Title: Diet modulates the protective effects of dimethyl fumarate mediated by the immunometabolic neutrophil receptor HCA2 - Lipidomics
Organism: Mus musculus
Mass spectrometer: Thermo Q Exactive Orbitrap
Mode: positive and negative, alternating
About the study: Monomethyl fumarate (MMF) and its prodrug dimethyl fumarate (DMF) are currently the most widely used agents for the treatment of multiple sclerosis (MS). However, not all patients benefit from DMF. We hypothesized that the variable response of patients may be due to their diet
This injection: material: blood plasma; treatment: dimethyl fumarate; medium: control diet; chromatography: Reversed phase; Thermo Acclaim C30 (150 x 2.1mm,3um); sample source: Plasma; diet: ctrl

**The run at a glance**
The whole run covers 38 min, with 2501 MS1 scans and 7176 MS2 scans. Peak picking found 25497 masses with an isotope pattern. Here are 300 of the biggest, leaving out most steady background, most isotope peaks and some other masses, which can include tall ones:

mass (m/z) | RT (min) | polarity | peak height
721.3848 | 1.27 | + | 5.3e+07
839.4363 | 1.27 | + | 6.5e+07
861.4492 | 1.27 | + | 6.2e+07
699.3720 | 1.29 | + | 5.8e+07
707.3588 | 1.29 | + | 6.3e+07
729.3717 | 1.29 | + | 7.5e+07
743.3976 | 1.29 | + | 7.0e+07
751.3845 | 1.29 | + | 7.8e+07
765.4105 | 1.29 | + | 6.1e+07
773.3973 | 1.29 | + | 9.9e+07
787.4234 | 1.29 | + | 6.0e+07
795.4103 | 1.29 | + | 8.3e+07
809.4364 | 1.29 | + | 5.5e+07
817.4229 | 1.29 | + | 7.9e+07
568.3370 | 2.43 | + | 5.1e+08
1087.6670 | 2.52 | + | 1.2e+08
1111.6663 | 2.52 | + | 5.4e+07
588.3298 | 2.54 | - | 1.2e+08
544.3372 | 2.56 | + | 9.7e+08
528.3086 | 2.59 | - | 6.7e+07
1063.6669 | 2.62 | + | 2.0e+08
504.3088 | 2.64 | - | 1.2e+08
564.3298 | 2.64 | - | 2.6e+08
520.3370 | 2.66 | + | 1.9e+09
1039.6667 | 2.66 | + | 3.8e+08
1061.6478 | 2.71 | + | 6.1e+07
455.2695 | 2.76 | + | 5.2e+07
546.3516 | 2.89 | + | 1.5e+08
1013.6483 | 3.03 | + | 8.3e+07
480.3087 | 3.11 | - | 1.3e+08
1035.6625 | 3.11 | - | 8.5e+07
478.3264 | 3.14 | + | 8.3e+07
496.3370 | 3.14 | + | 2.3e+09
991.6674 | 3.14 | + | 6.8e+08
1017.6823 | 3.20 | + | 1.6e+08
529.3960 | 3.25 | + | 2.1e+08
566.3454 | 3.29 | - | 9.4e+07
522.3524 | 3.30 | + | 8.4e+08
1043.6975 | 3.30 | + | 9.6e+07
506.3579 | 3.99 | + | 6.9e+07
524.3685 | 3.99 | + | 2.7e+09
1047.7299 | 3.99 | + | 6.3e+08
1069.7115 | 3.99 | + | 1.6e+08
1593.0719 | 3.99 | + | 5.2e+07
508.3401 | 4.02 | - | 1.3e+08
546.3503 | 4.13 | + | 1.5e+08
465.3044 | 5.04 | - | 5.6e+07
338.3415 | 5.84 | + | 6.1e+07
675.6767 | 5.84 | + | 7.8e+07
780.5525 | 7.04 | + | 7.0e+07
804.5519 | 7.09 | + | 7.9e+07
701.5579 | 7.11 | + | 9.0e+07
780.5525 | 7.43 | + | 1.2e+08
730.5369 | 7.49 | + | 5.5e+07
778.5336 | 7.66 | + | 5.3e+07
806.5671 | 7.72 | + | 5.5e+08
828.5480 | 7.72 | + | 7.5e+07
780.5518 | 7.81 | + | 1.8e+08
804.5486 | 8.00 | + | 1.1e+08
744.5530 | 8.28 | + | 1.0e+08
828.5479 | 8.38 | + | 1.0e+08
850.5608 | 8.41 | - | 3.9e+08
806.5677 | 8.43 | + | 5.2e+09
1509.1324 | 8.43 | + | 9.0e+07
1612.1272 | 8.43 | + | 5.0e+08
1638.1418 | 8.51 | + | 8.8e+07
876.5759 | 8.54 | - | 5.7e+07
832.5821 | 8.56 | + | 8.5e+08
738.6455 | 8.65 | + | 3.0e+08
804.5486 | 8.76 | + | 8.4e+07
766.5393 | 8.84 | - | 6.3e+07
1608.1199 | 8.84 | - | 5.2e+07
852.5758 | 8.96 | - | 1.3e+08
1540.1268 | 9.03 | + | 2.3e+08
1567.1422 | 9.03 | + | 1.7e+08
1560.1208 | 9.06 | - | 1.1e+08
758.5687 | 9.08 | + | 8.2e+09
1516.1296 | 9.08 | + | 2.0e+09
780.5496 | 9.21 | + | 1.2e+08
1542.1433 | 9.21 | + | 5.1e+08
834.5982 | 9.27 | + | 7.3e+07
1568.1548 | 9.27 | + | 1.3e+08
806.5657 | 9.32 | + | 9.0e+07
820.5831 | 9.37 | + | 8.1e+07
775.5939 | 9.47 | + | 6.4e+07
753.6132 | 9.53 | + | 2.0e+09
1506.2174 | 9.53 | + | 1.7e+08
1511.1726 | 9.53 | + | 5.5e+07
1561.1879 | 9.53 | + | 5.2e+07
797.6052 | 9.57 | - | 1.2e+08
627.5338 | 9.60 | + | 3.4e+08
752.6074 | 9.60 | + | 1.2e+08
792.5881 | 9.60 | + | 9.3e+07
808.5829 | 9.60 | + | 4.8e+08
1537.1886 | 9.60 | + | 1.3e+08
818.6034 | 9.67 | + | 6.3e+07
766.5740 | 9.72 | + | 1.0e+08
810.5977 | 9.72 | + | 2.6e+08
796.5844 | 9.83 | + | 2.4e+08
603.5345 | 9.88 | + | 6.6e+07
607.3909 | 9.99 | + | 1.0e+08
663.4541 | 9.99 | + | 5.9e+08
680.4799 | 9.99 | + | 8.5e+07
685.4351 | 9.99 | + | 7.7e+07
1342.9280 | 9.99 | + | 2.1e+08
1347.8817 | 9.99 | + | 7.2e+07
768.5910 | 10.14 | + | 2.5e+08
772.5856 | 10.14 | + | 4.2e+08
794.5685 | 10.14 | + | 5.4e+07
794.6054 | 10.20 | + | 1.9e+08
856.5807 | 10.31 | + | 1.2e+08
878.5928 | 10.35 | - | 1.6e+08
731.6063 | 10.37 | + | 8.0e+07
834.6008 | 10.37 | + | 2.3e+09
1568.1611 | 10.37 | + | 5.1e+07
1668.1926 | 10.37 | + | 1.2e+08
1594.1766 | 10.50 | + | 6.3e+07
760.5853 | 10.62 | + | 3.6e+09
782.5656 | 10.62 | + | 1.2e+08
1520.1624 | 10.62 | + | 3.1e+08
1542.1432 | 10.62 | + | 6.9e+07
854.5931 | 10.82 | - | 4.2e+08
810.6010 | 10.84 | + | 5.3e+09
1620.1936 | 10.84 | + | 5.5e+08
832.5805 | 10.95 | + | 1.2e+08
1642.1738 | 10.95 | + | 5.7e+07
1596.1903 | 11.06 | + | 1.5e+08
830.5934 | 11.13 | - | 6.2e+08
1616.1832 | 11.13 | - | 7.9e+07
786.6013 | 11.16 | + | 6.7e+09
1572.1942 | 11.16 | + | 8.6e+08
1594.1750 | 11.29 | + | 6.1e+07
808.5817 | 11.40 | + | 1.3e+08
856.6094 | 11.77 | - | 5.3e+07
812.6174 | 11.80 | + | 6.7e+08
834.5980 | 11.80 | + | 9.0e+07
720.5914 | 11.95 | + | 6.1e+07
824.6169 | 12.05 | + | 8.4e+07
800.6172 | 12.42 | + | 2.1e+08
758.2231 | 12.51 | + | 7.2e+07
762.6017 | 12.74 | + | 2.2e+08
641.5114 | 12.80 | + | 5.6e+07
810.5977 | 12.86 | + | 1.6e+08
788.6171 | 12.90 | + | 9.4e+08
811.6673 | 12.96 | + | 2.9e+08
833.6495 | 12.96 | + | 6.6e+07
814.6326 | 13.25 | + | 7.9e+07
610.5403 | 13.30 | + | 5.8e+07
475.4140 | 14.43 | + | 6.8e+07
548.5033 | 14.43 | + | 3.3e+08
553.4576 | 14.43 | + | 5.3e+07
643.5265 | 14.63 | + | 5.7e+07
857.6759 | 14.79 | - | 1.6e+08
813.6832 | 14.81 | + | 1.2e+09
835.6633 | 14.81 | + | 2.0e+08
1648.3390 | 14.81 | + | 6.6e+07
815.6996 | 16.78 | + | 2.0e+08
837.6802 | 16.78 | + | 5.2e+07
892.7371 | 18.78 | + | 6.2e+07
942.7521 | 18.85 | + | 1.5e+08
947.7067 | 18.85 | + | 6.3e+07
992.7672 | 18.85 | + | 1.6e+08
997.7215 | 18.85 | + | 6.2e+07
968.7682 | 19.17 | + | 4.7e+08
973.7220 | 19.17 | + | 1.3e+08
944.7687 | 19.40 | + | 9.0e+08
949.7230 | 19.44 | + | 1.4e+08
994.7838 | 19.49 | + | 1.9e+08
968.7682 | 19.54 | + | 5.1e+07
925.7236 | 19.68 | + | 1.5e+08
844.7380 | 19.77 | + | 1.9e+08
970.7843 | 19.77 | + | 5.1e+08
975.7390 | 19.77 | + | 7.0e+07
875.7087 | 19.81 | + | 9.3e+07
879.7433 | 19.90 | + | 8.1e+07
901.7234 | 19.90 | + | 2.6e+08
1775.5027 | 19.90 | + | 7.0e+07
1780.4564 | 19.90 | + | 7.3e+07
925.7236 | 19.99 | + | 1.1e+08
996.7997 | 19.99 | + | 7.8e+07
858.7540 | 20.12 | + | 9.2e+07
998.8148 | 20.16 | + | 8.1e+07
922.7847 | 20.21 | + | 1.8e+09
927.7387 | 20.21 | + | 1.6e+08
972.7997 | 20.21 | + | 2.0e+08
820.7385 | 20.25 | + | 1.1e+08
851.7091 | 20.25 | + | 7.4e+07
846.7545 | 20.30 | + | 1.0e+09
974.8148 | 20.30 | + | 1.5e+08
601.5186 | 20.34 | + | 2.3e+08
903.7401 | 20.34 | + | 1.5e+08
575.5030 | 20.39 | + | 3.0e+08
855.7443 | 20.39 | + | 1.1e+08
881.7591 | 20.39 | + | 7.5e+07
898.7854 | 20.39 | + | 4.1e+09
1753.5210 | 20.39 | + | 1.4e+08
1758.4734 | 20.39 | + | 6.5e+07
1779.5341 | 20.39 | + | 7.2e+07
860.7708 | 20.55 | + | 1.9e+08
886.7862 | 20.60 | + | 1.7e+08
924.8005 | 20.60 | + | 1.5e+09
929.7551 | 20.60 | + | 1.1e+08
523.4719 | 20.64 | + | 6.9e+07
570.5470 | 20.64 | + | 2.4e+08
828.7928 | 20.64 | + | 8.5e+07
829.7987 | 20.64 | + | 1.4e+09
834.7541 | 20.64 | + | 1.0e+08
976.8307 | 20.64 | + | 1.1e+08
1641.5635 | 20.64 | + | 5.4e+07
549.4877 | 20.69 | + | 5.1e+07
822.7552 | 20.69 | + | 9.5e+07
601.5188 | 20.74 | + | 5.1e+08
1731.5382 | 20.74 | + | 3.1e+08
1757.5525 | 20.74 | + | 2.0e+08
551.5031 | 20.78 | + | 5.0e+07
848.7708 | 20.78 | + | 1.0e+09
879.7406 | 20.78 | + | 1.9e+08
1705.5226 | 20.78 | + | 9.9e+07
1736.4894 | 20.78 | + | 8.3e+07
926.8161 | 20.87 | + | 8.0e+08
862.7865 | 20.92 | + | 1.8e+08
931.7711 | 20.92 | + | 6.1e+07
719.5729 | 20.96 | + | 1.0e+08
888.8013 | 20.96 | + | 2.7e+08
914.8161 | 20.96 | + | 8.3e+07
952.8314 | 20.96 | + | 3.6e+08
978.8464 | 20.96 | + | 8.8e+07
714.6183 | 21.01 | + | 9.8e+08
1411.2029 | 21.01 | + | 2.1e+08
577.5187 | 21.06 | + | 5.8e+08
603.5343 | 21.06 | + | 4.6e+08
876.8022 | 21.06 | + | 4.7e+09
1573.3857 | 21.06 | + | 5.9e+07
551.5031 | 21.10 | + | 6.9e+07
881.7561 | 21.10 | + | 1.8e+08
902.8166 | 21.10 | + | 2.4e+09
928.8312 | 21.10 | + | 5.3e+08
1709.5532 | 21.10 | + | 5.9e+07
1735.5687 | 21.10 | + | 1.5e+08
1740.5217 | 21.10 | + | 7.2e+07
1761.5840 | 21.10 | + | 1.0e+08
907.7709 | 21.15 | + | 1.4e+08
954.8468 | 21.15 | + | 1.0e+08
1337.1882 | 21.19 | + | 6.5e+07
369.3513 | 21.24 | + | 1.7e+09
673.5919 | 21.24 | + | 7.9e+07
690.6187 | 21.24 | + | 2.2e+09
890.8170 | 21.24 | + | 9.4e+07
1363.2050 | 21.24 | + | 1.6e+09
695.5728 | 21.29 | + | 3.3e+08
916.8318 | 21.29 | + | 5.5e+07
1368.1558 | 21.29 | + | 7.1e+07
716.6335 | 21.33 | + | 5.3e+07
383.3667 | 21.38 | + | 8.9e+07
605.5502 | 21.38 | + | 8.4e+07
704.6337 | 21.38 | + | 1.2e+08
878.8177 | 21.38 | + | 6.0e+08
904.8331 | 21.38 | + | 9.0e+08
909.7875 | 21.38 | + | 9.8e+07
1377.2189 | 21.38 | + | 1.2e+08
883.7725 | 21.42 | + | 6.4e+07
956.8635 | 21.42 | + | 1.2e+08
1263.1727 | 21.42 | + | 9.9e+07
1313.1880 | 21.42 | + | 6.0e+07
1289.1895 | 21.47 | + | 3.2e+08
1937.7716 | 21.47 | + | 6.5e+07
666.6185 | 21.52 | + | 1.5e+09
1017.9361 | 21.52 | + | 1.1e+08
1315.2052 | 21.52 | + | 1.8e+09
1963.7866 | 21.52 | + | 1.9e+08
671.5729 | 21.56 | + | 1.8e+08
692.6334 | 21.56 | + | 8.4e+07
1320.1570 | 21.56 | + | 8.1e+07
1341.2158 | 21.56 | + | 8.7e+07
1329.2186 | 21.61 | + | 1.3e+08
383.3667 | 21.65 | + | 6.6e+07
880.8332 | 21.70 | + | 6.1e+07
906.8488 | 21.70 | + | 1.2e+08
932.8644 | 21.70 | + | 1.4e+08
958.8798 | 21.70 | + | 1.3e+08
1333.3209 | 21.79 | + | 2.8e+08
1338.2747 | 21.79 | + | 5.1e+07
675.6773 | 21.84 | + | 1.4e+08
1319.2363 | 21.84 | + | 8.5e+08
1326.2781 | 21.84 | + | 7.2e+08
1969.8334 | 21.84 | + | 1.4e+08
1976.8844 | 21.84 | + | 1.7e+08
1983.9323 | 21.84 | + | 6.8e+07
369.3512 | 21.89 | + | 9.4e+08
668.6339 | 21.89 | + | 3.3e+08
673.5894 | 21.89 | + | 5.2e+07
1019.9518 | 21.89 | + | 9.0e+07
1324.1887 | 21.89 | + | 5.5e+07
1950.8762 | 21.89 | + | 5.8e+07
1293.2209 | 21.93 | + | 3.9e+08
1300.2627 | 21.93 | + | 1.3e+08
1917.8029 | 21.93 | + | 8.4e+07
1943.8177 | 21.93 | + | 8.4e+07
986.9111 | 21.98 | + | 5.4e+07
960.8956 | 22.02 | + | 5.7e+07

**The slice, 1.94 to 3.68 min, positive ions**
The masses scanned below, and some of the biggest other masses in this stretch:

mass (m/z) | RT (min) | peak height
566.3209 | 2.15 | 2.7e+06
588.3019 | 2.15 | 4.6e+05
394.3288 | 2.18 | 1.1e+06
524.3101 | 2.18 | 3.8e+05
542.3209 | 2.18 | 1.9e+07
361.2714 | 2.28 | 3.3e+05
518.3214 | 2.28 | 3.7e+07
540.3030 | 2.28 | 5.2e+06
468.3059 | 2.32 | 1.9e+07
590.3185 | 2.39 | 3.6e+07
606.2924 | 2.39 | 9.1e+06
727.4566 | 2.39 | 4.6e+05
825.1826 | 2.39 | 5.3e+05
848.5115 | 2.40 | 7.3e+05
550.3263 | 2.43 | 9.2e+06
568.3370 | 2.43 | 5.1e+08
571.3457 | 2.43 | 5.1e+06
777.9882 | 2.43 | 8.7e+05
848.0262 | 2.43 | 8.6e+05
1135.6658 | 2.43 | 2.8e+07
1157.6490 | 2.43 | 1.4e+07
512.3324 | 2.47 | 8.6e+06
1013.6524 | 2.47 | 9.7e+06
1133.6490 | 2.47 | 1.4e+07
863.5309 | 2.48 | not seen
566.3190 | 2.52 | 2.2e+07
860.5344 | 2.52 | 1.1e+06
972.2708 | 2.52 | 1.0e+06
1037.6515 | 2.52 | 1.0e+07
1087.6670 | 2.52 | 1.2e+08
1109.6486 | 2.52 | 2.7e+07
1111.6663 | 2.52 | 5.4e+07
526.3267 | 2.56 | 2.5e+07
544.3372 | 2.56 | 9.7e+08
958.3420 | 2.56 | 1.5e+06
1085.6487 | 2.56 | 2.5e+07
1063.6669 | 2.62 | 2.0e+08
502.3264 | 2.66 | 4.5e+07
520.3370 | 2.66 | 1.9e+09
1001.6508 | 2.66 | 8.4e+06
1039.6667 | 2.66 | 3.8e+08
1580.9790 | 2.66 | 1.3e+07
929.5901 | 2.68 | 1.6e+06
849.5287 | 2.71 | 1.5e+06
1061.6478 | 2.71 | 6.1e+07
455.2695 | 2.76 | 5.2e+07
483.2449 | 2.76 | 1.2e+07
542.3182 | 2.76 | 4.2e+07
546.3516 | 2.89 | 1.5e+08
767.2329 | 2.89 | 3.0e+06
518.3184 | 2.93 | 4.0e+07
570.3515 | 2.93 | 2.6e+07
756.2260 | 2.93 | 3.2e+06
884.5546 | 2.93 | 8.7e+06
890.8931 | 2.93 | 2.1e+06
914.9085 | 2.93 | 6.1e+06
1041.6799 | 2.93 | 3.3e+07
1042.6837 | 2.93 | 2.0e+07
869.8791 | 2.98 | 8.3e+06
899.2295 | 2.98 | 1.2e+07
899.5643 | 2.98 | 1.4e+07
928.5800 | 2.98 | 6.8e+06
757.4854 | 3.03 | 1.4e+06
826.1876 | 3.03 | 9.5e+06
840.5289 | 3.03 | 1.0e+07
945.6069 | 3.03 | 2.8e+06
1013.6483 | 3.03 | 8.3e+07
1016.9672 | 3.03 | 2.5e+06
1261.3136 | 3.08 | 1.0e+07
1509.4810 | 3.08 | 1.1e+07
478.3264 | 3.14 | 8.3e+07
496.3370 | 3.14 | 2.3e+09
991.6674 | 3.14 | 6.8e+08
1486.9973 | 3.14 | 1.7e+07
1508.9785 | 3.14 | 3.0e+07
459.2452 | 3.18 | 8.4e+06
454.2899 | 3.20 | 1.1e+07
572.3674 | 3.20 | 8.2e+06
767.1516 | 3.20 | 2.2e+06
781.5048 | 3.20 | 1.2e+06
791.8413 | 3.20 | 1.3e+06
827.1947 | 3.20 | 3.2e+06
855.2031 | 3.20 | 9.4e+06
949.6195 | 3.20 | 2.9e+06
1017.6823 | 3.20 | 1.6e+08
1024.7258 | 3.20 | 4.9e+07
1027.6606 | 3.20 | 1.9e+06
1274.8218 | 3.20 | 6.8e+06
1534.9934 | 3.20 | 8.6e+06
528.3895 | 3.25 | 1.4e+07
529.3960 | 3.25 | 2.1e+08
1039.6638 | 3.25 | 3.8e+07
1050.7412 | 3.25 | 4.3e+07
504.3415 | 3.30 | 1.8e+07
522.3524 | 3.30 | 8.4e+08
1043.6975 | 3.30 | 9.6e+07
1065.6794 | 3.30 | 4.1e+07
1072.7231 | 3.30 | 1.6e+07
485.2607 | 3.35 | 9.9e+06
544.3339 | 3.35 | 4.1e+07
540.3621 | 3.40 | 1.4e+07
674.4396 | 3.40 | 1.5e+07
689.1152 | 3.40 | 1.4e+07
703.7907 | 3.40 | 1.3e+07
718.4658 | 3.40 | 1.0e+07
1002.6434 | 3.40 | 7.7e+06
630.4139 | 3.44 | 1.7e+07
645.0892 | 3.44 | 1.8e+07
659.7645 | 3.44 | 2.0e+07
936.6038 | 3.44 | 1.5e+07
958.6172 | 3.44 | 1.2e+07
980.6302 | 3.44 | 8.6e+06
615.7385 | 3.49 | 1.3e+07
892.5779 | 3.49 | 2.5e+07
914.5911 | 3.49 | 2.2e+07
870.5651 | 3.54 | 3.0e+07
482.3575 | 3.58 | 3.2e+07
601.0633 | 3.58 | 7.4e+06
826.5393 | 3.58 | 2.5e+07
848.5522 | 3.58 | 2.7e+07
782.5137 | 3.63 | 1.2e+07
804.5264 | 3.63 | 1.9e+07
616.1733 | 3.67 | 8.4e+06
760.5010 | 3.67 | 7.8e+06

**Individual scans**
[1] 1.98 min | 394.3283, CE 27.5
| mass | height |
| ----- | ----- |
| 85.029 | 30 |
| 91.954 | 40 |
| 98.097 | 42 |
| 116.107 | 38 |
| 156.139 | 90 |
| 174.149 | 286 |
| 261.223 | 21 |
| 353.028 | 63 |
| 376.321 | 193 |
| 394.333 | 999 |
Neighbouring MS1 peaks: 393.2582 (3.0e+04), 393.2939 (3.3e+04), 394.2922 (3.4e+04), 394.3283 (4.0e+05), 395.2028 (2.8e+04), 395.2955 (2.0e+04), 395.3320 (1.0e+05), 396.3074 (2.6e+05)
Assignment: Composition C24H44NO3+; not identified further.
Peak assignments:
  85.029 C4H5O2+
  98.097 C6H12N+
  116.107 C6H14NO+
  156.139 C9H18NO+
  174.149 C9H20NO2+
  261.223 C18H29O+
  376.321 C24H42NO2+ (H2O lost)
  394.333 C24H44NO3+ (precursor)

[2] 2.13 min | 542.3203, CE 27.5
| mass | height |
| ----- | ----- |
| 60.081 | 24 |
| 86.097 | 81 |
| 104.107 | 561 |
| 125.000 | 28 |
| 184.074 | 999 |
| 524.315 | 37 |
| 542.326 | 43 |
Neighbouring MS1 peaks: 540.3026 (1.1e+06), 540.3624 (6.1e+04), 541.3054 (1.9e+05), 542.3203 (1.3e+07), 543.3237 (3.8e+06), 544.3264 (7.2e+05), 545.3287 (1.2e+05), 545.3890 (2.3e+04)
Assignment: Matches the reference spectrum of LPC 20:5: C28H48NO7P, ion [M+H]+. Belongs to lysophosphatidylcholine.
Peak assignments:
  60.081 C3H10N+
  86.097 C5H12N+
  104.107 C5H14NO+
  125.000 C2H6O4P+
  184.074 C5H15NO4P+
  524.315 C28H47NO6P+ (H2O lost)
  542.326 C28H49NO7P+ (precursor)

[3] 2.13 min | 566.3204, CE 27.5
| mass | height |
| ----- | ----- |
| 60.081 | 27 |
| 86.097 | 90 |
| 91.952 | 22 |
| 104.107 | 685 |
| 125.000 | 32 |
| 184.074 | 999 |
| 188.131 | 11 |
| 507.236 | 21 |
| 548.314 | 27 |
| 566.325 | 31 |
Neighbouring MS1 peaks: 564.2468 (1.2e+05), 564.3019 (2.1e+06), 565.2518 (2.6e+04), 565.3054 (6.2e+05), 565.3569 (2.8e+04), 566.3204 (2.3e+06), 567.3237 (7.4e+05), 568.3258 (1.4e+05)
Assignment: Composition C28H50NNaO7P+; not identified further. Class: Glycerophospholipids.
Peak assignments:
  86.097 C5H12N+
  104.107 C5H14NO+
  566.325 C28H50NNaO7P+ (precursor)

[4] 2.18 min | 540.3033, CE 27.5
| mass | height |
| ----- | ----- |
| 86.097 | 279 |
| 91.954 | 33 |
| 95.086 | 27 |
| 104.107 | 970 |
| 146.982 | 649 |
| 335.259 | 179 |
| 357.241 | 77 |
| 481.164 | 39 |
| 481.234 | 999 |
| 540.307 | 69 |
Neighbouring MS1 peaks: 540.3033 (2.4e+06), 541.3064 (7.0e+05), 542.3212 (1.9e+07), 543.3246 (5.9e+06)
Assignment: Likely formula C26H48NO7P ([M+Na]+, ion C26H48NNaO7P+).
Peak assignments:
  86.097 C5H12N+
  104.107 C5H14NO+
  146.982 C2H5NaO4P+
  481.234 C23H39NaO7P+ (C3H9N lost)
  540.307 C26H48NNaO7P+ (precursor)

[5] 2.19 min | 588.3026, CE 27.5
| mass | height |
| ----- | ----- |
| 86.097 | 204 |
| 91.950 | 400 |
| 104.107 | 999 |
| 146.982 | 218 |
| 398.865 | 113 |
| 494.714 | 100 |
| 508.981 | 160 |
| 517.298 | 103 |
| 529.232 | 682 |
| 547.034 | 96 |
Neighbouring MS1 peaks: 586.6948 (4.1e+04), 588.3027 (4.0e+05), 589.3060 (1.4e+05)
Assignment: Tentatively the lipid LPC 22:7 (C30H48NO7P, [M+Na]+).
Peak assignments:
  86.097 C5H12N+
  104.107 C5H14NO+
  146.982 C2H5NaO4P+
  529.232 C27H39NaO7P+ (C3H9N lost)

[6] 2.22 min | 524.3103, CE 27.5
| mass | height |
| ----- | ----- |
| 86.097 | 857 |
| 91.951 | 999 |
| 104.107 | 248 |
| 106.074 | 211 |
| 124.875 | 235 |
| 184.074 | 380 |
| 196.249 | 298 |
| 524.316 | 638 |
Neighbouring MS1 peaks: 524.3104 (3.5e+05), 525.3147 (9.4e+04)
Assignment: Appears at about the same time as scan 2, and the two masses fit one molecule, C28H48NO7P, as [M+H]+ there and [M+H-H2O]+ here. Going by this scan only: By mass alone: 104.107 C5H14NO+, 86.097 C5H12N+. Formula: undetermined. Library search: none.

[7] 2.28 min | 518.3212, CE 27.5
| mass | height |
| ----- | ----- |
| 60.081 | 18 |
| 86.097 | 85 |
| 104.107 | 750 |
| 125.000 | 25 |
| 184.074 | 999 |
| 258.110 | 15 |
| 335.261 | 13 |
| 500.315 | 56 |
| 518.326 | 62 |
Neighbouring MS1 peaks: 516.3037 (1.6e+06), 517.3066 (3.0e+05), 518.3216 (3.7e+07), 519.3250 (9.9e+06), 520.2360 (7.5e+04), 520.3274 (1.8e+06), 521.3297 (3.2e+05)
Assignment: Appears at about the same time as scan 4, and the two masses fit one molecule, C26H48NO7P, as [M+Na]+ there and [M+H]+ here. lysophosphatidylcholine; LPC 18:3; C26H48NO7P; [M+H]+.
Peak assignments:
  86.097 C5H12N+
  104.107 C5H14NO+
  184.074 C5H15NO4P+
  500.315 C26H47NO6P+ (H2O lost)
  518.326 C26H49NO7P+ (precursor)

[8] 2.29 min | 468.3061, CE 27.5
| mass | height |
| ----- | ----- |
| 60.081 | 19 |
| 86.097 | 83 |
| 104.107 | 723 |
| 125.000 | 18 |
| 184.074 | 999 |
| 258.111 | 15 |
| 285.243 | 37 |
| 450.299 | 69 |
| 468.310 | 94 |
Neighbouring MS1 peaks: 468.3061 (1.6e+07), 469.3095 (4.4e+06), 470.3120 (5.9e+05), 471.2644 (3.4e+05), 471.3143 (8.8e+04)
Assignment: Fragments are those of a lysophosphatidylcholine. Mass fits LPC 14:0, C22H46NO7P, as [M+H]+. Branching and the place of the chain on the backbone are not determined.
Peak assignments:
  86.097 C5H12N+
  104.107 C5H14NO+
  184.074 C5H15NO4P+
  450.299 C22H45NO6P+ (H2O lost)
  468.310 C22H47NO7P+ (precursor)

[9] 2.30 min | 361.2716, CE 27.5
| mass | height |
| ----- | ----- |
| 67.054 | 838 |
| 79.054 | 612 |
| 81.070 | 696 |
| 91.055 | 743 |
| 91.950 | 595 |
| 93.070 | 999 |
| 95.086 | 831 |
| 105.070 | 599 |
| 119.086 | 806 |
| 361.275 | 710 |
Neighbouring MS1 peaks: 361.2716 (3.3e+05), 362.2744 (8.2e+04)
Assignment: Composition C23H37O3+; not identified further.
Peak assignments:
  67.054 C5H7+
  79.054 C6H7+
  81.070 C6H9+
  91.055 C7H7+
  93.070 C7H9+
  95.086 C7H11+
  105.070 C8H9+
  119.086 C9H11+
  361.275 C23H37O3+ (precursor)

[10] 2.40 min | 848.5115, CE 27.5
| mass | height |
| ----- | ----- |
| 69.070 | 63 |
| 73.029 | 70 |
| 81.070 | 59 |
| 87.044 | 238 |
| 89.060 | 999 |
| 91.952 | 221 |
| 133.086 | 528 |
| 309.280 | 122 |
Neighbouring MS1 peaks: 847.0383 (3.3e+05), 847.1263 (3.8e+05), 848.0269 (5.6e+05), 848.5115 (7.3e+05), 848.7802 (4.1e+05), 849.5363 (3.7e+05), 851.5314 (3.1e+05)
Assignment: By mass alone: 89.060 C4H9O2+, 87.044 C4H7O2+, 81.070 C6H9+, 73.029 C3H5O2+, 69.070 C5H9+. Formula: undetermined. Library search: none. The spectrum may be mixed.

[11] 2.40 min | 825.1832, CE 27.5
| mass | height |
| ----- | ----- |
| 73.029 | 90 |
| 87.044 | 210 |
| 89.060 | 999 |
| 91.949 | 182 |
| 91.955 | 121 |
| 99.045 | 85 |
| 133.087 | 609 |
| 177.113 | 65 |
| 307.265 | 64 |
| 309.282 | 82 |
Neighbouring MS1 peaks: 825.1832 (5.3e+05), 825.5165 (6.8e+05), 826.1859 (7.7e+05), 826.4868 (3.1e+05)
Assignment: By mass alone: 89.060 C4H9O2+, 87.044 C4H7O2+, 73.029 C3H5O2+. Formula: undetermined. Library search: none. The spectrum may be mixed.

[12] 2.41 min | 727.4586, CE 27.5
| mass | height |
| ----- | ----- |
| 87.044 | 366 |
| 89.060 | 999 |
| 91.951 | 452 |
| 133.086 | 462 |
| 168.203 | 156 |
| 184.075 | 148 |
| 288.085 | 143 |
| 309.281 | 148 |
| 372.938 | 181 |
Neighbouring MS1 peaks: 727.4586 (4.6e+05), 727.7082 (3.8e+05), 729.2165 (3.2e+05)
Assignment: Tentative composition C37H68NaO12+. This spectrum alone may not be enough to confirm it.
Peak assignments:
  87.044 C4H7O2+
  89.060 C4H9O2+
  133.086 C6H13O3+
  309.281 C20H37O2+
Possible structures for C37H68O12 [M+Na]+ (probability):
  5% CCCCCCC(C)(C)c1ccc(OCCOCCOCCOCCOCCOCCOCCOCCOCCOCCOCCO)cc1
  5% CCCCCCCCCc1ccc(OCCOCCOCCOCCOCCOCCOCCOCCOCCOCCOCCO)cc1
  90% something else

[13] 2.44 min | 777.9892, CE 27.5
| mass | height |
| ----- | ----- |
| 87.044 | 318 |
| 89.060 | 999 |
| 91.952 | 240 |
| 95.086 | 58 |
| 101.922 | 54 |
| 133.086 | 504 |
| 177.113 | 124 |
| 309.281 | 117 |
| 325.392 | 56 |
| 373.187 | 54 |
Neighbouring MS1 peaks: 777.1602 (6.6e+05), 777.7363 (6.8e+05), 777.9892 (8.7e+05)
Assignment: By mass alone: 95.086 C7H11+, 89.060 C4H9O2+, 87.044 C4H7O2+. Formula: undetermined. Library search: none.

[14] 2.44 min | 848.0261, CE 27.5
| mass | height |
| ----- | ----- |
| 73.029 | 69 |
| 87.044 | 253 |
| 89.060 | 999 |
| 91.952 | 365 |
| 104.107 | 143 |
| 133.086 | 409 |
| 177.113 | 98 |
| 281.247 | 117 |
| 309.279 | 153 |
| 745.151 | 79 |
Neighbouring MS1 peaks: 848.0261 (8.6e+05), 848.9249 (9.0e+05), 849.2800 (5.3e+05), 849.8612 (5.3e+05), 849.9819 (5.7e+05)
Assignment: By mass alone: 104.107 C5H14NO+, 89.060 C4H9O2+, 87.044 C4H7O2+, 73.029 C3H5O2+. Formula: undetermined. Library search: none.

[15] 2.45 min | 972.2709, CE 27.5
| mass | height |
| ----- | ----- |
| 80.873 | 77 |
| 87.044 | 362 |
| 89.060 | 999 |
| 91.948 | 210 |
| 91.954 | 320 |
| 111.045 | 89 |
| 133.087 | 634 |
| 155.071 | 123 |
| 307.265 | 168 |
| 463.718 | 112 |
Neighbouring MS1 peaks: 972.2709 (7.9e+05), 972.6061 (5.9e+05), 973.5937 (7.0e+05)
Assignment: By mass alone: 89.060 C4H9O2+, 87.044 C4H7O2+. Formula: undetermined. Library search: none.

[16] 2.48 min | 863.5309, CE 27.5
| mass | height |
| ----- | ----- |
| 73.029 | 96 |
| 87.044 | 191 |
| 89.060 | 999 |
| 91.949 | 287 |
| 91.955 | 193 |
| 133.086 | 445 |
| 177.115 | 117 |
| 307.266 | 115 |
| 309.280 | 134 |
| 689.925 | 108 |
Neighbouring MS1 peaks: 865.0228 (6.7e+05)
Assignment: By mass alone: 89.060 C4H9O2+, 87.044 C4H7O2+, 73.029 C3H5O2+. Formula: undetermined. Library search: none.

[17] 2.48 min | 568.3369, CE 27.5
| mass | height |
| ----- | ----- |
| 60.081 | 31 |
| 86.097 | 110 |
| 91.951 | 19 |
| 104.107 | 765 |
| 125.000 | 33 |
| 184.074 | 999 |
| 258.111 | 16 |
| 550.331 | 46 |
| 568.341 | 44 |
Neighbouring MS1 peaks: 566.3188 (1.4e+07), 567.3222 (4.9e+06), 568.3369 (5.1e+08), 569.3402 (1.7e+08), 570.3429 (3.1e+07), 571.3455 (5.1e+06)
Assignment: Fragments are those of a lysophosphatidylcholine. Mass fits LPC 22:6, C30H50NO7P, as [M+H]+.
Peak assignments:
  86.097 C5H12N+
  104.107 C5H14NO+
  184.074 C5H15NO4P+
  550.331 C30H49NO6P+ (H2O lost)
  568.341 C30H51NO7P+ (precursor)

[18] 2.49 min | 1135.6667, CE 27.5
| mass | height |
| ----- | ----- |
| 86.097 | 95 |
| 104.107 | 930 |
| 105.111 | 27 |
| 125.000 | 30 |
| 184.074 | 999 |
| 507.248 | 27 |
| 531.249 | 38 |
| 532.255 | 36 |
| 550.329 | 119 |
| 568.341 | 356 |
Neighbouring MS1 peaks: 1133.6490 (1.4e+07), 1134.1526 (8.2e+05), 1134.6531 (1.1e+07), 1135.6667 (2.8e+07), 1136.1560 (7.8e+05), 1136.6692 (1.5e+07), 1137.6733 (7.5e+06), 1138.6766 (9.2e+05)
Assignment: Elutes with scan 17, and together they fit one molecule, C30H50NO7P, as [M+H]+ there and [2M+H]+ here. The ion is then C60H101N2O14P2+.
Peak assignments:
  86.097 C5H12N+
  104.107 C5H14NO+
  184.074 C5H15NO4P+

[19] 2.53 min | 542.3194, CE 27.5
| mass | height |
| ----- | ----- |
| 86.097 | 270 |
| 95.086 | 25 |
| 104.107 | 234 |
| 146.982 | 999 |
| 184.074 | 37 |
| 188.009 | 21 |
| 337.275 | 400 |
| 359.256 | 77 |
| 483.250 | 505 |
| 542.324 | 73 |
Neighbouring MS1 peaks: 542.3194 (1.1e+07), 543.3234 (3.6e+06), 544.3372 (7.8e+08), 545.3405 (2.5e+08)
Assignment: Composition C26H50NNaO7P+; not identified further. Class: Glycerophospholipids.
Peak assignments:
  86.097 C5H12N+
  104.107 C5H14NO+
  146.982 C2H5NaO4P+
  483.250 C23H41NaO7P+ (C3H9N lost)
  542.324 C26H50NNaO7P+ (precursor)

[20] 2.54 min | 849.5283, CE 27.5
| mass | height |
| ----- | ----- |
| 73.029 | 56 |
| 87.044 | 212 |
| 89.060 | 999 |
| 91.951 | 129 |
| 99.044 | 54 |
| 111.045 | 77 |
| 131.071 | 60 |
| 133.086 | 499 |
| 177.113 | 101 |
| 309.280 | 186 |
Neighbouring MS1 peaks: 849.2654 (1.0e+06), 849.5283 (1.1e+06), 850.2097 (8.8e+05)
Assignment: By mass alone: 89.060 C4H9O2+, 87.044 C4H7O2+, 73.029 C3H5O2+. Formula: undetermined. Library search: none.

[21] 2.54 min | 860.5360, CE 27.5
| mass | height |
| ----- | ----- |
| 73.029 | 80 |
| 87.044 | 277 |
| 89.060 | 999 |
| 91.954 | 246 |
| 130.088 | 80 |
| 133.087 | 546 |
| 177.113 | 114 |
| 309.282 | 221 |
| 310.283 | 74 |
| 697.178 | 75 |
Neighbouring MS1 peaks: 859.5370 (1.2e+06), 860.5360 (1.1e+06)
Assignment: By mass alone: 130.088 C6H12NO2+, 89.060 C4H9O2+, 87.044 C4H7O2+, 73.029 C3H5O2+. Formula: undetermined. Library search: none.

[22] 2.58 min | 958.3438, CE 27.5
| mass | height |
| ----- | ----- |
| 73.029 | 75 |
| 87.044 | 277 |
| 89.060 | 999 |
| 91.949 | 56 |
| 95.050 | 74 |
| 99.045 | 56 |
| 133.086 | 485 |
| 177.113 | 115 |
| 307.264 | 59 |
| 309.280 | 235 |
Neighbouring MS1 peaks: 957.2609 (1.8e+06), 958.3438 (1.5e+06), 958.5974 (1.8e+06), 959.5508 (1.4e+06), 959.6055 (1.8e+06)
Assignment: By mass alone: 89.060 C4H9O2+, 87.044 C4H7O2+, 73.029 C3H5O2+. Formula: undetermined. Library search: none. The spectrum may be mixed.

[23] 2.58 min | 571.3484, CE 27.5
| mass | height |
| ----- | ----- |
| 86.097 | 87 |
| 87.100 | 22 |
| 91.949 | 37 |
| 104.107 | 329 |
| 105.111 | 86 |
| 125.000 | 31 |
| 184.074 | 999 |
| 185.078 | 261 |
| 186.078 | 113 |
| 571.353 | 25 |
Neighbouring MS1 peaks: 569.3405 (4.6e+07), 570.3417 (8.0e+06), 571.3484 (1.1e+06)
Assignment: Candidate ion formulas, none certain: C29H52N2O7P+ 0.53; C31H47N4O6+ 0.14. If right, neutral C29H51N2O7P, [M+H]+. Assuming C29H52N2O7P+: peaks explained: 184.074 C5H15NO4P+, 104.107 C5H14NO+, 86.097 C5H12N+. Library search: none.

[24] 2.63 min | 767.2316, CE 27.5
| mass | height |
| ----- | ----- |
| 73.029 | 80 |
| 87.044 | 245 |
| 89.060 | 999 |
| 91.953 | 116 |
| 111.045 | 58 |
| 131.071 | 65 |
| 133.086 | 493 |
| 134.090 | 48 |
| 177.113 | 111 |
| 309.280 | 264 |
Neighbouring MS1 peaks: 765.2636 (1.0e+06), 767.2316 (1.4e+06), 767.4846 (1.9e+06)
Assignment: By mass alone: 89.060 C4H9O2+, 87.044 C4H7O2+, 73.029 C3H5O2+. Formula: undetermined. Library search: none. The spectrum may be mixed.

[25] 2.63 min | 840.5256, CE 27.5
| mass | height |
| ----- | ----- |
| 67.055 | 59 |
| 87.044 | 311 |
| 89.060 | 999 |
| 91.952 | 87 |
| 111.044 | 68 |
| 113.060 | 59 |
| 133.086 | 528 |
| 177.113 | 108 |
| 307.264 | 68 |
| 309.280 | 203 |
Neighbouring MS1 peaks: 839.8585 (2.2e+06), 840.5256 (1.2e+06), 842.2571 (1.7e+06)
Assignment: By mass alone: 89.060 C4H9O2+, 87.044 C4H7O2+, 67.055 C5H7+. Formula: undetermined. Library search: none.

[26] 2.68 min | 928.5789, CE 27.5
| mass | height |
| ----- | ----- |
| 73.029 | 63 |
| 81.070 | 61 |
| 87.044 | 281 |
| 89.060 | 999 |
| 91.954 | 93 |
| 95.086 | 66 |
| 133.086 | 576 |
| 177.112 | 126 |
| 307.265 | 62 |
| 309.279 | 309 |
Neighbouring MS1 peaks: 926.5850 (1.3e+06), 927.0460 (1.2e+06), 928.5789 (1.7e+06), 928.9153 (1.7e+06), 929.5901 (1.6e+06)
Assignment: By mass alone: 95.086 C7H11+, 89.060 C4H9O2+, 87.044 C4H7O2+, 81.070 C6H9+, 73.029 C3H5O2+. Formula: undetermined. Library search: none. The spectrum may be mixed.

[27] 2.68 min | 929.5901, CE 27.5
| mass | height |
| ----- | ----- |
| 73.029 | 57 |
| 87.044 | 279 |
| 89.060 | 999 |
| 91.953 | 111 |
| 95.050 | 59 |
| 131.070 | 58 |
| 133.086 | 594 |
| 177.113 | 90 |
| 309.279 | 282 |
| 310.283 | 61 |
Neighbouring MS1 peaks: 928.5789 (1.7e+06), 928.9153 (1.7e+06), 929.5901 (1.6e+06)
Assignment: By mass alone: 89.060 C4H9O2+, 87.044 C4H7O2+, 73.029 C3H5O2+. Formula: undetermined. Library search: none.

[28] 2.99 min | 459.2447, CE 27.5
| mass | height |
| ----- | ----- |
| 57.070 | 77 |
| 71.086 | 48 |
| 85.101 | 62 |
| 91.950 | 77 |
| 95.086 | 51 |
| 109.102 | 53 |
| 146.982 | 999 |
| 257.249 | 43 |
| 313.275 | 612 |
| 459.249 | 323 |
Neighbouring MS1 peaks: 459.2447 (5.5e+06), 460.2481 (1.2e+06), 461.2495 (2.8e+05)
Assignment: Tentative composition C21H41NaO7P+. Class: Glycerophospholipids.
Peak assignments:
  57.070 C4H9+
  71.086 C5H11+
  85.101 C6H13+
  95.086 C7H11+
  109.102 C8H13+
  146.982 C2H5NaO4P+
  257.249 C16H33O2+
  313.275 C19H37O3+
  459.249 C21H41NaO7P+ (precursor)
Possible structures for C21H41O7P [M+Na]+ (probability):
  12% CCCCCCCCCCCCCCCC(=O)OCC(O)COP1(=O)OCCO1 (in silico)
  88% something else

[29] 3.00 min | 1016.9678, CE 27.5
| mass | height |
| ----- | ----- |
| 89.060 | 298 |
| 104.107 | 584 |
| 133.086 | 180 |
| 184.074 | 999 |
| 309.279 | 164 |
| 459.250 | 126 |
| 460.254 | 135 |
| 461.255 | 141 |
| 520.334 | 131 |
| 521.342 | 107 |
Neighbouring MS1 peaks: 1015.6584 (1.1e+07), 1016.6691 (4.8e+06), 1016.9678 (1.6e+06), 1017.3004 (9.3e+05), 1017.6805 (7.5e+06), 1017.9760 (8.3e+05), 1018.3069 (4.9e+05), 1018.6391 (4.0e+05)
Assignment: By mass alone: 104.107 C5H14NO+, 89.060 C4H9O2+. Formula: undetermined. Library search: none. The spectrum may be mixed.

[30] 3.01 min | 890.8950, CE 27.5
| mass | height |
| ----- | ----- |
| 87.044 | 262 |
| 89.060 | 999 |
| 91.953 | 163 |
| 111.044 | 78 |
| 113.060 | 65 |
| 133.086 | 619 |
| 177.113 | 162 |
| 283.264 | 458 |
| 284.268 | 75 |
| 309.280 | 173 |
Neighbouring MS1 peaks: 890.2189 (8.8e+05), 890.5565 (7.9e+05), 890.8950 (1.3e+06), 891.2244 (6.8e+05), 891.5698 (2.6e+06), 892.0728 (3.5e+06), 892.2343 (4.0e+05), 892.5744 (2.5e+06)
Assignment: By mass alone: 89.060 C4H9O2+, 87.044 C4H7O2+. Formula: undetermined. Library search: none. The spectrum may be mixed.

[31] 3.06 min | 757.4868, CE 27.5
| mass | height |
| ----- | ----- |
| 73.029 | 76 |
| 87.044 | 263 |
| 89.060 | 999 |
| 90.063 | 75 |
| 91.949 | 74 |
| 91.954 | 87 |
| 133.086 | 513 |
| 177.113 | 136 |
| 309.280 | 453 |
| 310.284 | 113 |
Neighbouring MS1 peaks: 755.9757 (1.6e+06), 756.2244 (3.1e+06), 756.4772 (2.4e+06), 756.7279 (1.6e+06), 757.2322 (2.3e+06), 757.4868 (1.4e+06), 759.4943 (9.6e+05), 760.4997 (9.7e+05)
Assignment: By mass alone: 89.060 C4H9O2+, 87.044 C4H7O2+, 73.029 C3H5O2+. Candidate ion formulas, none certain: C44H69O10+ 0.15. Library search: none. The spectrum may be mixed.

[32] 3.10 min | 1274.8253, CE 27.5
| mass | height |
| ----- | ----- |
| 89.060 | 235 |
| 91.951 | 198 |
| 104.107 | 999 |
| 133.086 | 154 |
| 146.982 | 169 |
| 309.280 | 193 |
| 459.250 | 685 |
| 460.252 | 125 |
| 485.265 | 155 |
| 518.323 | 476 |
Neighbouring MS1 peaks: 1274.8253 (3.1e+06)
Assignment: By mass alone: 104.107 C5H14NO+, 89.060 C4H9O2+. Formula: undetermined. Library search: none.

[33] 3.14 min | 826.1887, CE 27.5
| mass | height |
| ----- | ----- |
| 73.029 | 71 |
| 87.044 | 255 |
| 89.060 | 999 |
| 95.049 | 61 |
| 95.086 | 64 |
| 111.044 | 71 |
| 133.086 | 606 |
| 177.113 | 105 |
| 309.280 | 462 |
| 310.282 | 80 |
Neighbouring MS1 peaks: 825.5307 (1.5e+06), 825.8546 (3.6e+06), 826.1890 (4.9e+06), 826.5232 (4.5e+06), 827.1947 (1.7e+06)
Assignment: By mass alone: 95.086 C7H11+, 89.060 C4H9O2+, 87.044 C4H7O2+, 73.029 C3H5O2+. Formula: undetermined. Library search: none. The spectrum may be mixed.

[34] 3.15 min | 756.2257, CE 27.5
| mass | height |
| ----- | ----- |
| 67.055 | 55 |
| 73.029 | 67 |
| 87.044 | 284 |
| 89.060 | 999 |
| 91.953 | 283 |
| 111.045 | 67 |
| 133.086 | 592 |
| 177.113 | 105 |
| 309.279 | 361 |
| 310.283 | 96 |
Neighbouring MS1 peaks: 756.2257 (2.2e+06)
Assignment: By mass alone: 89.060 C4H9O2+, 87.044 C4H7O2+, 73.029 C3H5O2+, 67.055 C5H7+. Formula: undetermined. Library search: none.

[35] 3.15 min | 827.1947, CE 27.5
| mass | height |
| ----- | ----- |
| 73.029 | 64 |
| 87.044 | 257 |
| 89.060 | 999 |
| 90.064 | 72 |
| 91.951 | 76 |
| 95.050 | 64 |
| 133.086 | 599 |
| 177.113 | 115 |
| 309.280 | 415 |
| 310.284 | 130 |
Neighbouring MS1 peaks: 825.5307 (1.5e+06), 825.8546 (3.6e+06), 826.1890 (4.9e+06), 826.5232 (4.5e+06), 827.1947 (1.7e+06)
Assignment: By mass alone: 89.060 C4H9O2+, 87.044 C4H7O2+, 73.029 C3H5O2+. Formula: undetermined. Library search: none.

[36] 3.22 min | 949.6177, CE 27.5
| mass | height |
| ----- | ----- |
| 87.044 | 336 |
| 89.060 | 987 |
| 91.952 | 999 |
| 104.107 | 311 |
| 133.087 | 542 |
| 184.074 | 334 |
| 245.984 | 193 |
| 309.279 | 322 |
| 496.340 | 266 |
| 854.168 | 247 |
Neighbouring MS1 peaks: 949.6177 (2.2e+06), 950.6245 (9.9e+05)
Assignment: By mass alone: 104.107 C5H14NO+, 89.060 C4H9O2+, 87.044 C4H7O2+. Formula: undetermined. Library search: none.

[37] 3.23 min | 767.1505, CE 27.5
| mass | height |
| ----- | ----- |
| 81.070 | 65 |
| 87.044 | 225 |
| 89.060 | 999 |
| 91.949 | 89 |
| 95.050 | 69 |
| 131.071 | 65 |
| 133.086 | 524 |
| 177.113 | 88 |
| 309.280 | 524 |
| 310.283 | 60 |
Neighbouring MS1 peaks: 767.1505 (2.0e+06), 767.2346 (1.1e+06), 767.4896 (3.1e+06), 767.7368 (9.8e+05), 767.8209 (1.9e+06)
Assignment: By mass alone: 89.060 C4H9O2+, 87.044 C4H7O2+, 81.070 C6H9+. Formula: undetermined. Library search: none. The spectrum may be mixed.

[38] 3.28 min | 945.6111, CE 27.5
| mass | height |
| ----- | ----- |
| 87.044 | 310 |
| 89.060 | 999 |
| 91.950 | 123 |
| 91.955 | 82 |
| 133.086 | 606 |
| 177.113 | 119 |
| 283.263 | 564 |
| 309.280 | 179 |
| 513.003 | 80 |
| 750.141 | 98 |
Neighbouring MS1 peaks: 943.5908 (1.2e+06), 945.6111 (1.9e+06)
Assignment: By mass alone: 89.060 C4H9O2+, 87.044 C4H7O2+. Formula: undetermined. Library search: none.

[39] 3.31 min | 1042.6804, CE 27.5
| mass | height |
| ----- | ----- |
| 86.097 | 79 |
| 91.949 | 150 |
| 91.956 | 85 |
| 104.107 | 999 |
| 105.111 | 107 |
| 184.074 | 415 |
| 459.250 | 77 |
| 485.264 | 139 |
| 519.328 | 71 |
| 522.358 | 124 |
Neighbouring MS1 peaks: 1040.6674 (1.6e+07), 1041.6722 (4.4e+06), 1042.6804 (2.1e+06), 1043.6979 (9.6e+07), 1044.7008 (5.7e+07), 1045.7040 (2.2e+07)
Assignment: By mass alone: 104.107 C5H14NO+, 86.097 C5H12N+. Formula: undetermined. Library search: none.

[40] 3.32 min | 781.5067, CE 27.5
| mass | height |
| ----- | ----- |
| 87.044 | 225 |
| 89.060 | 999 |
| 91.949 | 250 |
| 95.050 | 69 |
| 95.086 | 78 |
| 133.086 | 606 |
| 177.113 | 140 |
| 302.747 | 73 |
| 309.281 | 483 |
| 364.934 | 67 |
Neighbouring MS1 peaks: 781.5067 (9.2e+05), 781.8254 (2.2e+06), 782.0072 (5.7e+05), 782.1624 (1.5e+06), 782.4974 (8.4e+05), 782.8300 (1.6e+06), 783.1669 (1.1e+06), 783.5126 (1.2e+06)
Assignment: By mass alone: 95.086 C7H11+, 89.060 C4H9O2+, 87.044 C4H7O2+. Formula: undetermined. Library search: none. The spectrum may be mixed.

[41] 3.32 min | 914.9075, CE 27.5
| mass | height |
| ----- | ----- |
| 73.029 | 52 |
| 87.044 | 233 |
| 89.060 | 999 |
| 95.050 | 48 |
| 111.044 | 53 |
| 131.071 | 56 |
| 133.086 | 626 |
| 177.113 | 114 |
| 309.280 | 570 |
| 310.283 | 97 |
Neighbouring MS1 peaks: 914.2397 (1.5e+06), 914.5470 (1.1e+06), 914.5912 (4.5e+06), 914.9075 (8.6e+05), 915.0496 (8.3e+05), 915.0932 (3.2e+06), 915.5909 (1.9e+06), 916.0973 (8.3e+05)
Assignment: By mass alone: 89.060 C4H9O2+, 87.044 C4H7O2+, 73.029 C3H5O2+. Formula: undetermined. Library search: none. The spectrum may be mixed.

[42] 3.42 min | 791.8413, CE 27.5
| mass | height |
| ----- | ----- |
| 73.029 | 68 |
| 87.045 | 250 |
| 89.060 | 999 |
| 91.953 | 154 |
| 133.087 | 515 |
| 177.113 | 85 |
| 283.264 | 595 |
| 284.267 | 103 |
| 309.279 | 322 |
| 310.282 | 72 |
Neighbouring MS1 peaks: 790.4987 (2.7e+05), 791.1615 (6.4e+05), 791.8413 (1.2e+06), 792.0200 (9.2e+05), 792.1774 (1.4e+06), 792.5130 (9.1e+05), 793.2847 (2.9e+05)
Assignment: By mass alone: 89.060 C4H9O2+, 87.045 C4H7O2+, 73.029 C3H5O2+. Formula: undetermined. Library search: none. The spectrum may be mixed.

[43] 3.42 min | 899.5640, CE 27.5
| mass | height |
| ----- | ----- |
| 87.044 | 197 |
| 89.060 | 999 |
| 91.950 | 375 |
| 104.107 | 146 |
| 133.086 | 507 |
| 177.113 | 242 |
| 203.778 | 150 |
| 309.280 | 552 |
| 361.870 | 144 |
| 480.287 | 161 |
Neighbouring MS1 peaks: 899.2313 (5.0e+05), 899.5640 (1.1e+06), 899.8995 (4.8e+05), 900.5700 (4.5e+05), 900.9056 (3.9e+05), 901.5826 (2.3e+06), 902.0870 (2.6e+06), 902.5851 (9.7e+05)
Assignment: By mass alone: 104.107 C5H14NO+, 89.060 C4H9O2+, 87.044 C4H7O2+. Formula: undetermined. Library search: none.

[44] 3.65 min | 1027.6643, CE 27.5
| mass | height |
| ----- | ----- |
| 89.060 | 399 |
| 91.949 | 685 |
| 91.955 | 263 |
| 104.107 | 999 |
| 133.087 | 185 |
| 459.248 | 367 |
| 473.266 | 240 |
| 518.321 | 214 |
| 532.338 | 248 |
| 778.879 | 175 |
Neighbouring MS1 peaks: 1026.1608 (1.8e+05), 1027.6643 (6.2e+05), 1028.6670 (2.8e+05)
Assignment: By mass alone: 104.107 C5H14NO+, 89.060 C4H9O2+. Formula: undetermined. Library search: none.

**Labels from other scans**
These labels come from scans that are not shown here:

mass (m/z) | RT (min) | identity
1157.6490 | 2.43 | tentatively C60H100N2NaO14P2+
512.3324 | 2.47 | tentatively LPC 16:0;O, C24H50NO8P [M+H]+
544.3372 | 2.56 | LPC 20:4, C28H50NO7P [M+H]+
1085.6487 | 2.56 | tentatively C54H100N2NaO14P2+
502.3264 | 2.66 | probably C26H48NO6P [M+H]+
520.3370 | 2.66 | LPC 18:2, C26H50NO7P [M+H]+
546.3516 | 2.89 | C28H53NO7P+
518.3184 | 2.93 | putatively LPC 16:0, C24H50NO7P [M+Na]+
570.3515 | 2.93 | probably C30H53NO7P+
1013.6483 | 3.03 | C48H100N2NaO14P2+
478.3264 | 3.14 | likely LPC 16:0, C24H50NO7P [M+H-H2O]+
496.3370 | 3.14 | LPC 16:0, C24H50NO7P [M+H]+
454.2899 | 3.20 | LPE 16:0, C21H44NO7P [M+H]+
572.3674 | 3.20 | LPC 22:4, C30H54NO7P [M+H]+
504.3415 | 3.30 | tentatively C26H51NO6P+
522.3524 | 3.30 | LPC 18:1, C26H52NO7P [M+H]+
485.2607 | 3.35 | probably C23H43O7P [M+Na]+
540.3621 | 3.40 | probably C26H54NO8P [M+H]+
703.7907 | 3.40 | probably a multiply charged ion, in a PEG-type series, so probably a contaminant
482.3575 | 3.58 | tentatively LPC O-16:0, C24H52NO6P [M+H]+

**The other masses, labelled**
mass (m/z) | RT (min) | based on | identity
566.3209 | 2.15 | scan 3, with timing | C28H50NNaO7P+, though it may just be [M+H]+ of the molecule that gives 588.3019 (tentatively LPC 22:7)
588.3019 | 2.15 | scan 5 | tentatively LPC 22:7, C30H48NO7P [M+Na]+
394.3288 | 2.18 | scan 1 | C24H44NO3+
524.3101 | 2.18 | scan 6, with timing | probably [M+H-H2O]+ of the molecule that gives 542.3209 (putatively LPC 20:5)
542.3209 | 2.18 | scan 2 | putatively LPC 20:5, C28H48NO7P [M+H]+
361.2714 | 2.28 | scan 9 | C23H37O3+
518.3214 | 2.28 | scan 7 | LPC 18:3, C26H48NO7P [M+H]+
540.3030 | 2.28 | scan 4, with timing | probably [M+Na]+ of the molecule that gives 518.3214 (LPC 18:3)
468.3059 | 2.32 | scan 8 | LPC 14:0, C22H46NO7P [M+H]+
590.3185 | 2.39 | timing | probably [M+Na]+ of the molecule that gives 568.3370 (LPC 22:6)
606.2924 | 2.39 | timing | probably [M+K]+ of the molecule that gives 568.3370 (LPC 22:6)
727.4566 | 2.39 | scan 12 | tentatively C37H68NaO12+
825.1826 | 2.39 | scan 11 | not assigned
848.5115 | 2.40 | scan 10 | not assigned
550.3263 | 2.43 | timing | probably [M+H-H2O]+ of the molecule that gives 568.3370 (LPC 22:6)
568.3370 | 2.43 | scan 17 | LPC 22:6, C30H50NO7P [M+H]+
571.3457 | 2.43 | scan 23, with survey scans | probably an isotope peak of 568.3370
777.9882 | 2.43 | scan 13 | not assigned
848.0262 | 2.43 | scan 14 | not assigned
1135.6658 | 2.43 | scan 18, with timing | probably [2M+H]+ of the molecule that gives 568.3370 (LPC 22:6)
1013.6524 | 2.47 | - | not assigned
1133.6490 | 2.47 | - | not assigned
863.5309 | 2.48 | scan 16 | not assigned
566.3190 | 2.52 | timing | probably [M+Na]+ of the molecule that gives 544.3372 (LPC 20:4)
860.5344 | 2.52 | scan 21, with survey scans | probably an isotope peak of 859.5374
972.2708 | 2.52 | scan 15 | not assigned
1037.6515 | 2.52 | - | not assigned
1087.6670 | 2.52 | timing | probably [2M+H]+ of the molecule that gives 544.3372 (LPC 20:4)
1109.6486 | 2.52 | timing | probably [2M+Na]+ of the molecule that gives 544.3372 (LPC 20:4)
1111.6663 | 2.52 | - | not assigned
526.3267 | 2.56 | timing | probably [M+H-H2O]+ of the molecule that gives 544.3372 (LPC 20:4)
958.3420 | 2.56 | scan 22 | not assigned
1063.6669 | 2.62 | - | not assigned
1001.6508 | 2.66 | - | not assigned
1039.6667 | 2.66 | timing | probably [2M+H]+ of the molecule that gives 520.3370 (LPC 18:2)
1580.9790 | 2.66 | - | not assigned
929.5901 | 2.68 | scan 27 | not assigned
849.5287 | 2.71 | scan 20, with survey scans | probably an isotope peak of 849.0323
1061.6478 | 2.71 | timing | probably [2M+Na]+ of the molecule that gives 520.3370 (LPC 18:2)
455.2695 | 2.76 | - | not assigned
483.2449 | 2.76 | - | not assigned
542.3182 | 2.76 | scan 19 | C26H50NNaO7P+
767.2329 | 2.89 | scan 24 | not assigned
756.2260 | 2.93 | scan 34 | not assigned
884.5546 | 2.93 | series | probably a PEG-type polymer or detergent, in a series 44.026 Da apart in neutral mass
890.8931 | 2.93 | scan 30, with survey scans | probably an isotope peak of 890.5569
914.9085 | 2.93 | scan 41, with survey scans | probably an isotope peak of 913.9056
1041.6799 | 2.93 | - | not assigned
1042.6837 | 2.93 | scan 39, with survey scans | probably an isotope peak of 1041.6799
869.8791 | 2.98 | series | probably a PEG-type polymer or detergent, in a series 44.026 Da apart in neutral mass
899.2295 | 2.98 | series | probably a PEG-type polymer or detergent, in a series 44.026 Da apart in neutral mass
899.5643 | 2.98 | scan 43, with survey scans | probably an isotope peak of 899.2295
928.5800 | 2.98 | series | probably a PEG-type polymer or detergent, in a series 44.026 Da apart in neutral mass
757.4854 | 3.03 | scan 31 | not assigned
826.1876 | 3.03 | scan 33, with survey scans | probably an isotope peak of 825.8526
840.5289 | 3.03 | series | probably a PEG-type polymer or detergent, in a series 44.026 Da apart in neutral mass
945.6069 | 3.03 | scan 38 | not assigned
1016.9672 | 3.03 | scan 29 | not assigned
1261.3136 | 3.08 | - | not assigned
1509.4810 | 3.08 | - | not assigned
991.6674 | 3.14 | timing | probably [2M+H]+ of the molecule that gives 496.3370 (LPC 16:0)
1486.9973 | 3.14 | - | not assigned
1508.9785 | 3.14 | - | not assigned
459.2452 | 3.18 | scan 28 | tentatively C21H41NaO7P+
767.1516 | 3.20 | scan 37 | not assigned
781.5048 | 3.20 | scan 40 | not assigned
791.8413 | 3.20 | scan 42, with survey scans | probably an isotope peak of 791.5013
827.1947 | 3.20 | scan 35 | not assigned
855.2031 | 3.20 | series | probably a PEG-type polymer or detergent, in a series 44.026 Da apart in neutral mass
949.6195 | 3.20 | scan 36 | not assigned
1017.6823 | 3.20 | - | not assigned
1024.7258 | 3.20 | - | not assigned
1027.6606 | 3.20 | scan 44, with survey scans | probably an isotope peak of 1026.6531
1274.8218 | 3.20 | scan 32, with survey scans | probably an isotope peak of 1274.3185
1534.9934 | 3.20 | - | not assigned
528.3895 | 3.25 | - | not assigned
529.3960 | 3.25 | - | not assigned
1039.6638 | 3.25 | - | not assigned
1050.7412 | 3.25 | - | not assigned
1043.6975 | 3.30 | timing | probably [2M+H]+ of the molecule that gives 522.3524 (LPC 18:1)
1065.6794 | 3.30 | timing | probably [2M+Na]+ of the molecule that gives 522.3524 (LPC 18:1)
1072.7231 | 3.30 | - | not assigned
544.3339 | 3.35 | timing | probably [M+Na]+ of the molecule that gives 522.3524 (LPC 18:1)
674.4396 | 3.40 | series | probably a PEG-type polymer or detergent, in a series 44.026 Da apart in neutral mass
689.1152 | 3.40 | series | probably a PEG-type polymer or detergent, in a series 44.026 Da apart in neutral mass
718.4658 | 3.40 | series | probably a PEG-type polymer or detergent, in a series 44.026 Da apart in neutral mass
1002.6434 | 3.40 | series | probably a PEG-type polymer or detergent, in a series 44.026 Da apart in neutral mass
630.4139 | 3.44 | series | probably a PEG-type polymer or detergent, in a series 44.026 Da apart in neutral mass
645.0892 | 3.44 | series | probably a PEG-type polymer or detergent, in a series 44.026 Da apart in neutral mass
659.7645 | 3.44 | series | probably a PEG-type polymer or detergent, in a series 44.026 Da apart in neutral mass
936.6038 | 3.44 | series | probably a PEG-type polymer or detergent, in a series 44.026 Da apart in neutral mass
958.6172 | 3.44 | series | probably a PEG-type polymer or detergent, in a series 44.026 Da apart in neutral mass
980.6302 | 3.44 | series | probably a PEG-type polymer or detergent, in a series 44.026 Da apart in neutral mass
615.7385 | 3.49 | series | probably a PEG-type polymer or detergent, in a series 44.026 Da apart in neutral mass
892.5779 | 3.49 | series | probably a PEG-type polymer or detergent, in a series 44.026 Da apart in neutral mass
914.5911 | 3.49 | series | probably a PEG-type polymer or detergent, in a series 44.026 Da apart in neutral mass
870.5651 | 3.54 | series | probably a PEG-type polymer or detergent, in a series 44.026 Da apart in neutral mass
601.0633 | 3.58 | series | probably a PEG-type polymer or detergent, in a series 44.026 Da apart in neutral mass
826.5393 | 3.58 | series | probably a PEG-type polymer or detergent, in a series 44.026 Da apart in neutral mass
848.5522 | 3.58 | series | probably a PEG-type polymer or detergent, in a series 44.026 Da apart in neutral mass
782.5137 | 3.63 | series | probably a PEG-type polymer or detergent, in a series 44.026 Da apart in neutral mass
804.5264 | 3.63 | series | probably a PEG-type polymer or detergent, in a series 44.026 Da apart in neutral mass
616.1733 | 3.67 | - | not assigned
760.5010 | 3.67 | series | probably a PEG-type polymer or detergent, in a series 44.026 Da apart in neutral mass

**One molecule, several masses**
- At 2.18 min, 2 masses probably come from one molecule, putatively LPC 20:5 (C28H48NO7P): 542.3209 [M+H]+ and 524.3101 [M+H-H2O]+.
- At 2.28 min, 2 masses probably come from one molecule, LPC 18:3 (C26H48NO7P): 518.3214 [M+H]+ and 540.3030 [M+Na]+.
- At 2.43 min, 5 masses probably come from one molecule, LPC 22:6 (C30H50NO7P): 568.3370 [M+H]+, 590.3185 [M+Na]+, 606.2924 [M+K]+, 550.3263 [M+H-H2O]+ and 1135.6658 [2M+H]+.
- At 2.56 min, 5 masses probably come from one molecule, LPC 20:4 (C28H50NO7P): 544.3372 [M+H]+, 566.3190 [M+Na]+, 526.3267 [M+H-H2O]+, 1087.6670 [2M+H]+ and 1109.6486 [2M+Na]+.
- At 2.66 min, 3 masses probably come from one molecule, LPC 18:2 (C26H50NO7P): 520.3370 [M+H]+, 1039.6667 [2M+H]+ and 1061.6478 [2M+Na]+.
- At 3.14 min, 2 masses probably come from one molecule, LPC 16:0 (C24H50NO7P): 496.3370 [M+H]+ and 991.6674 [2M+H]+.
- At 3.30 min, 4 masses probably come from one molecule, LPC 18:1 (C26H52NO7P): 522.3524 [M+H]+, 544.3339 [M+Na]+, 1043.6975 [2M+H]+ and 1065.6794 [2M+Na]+.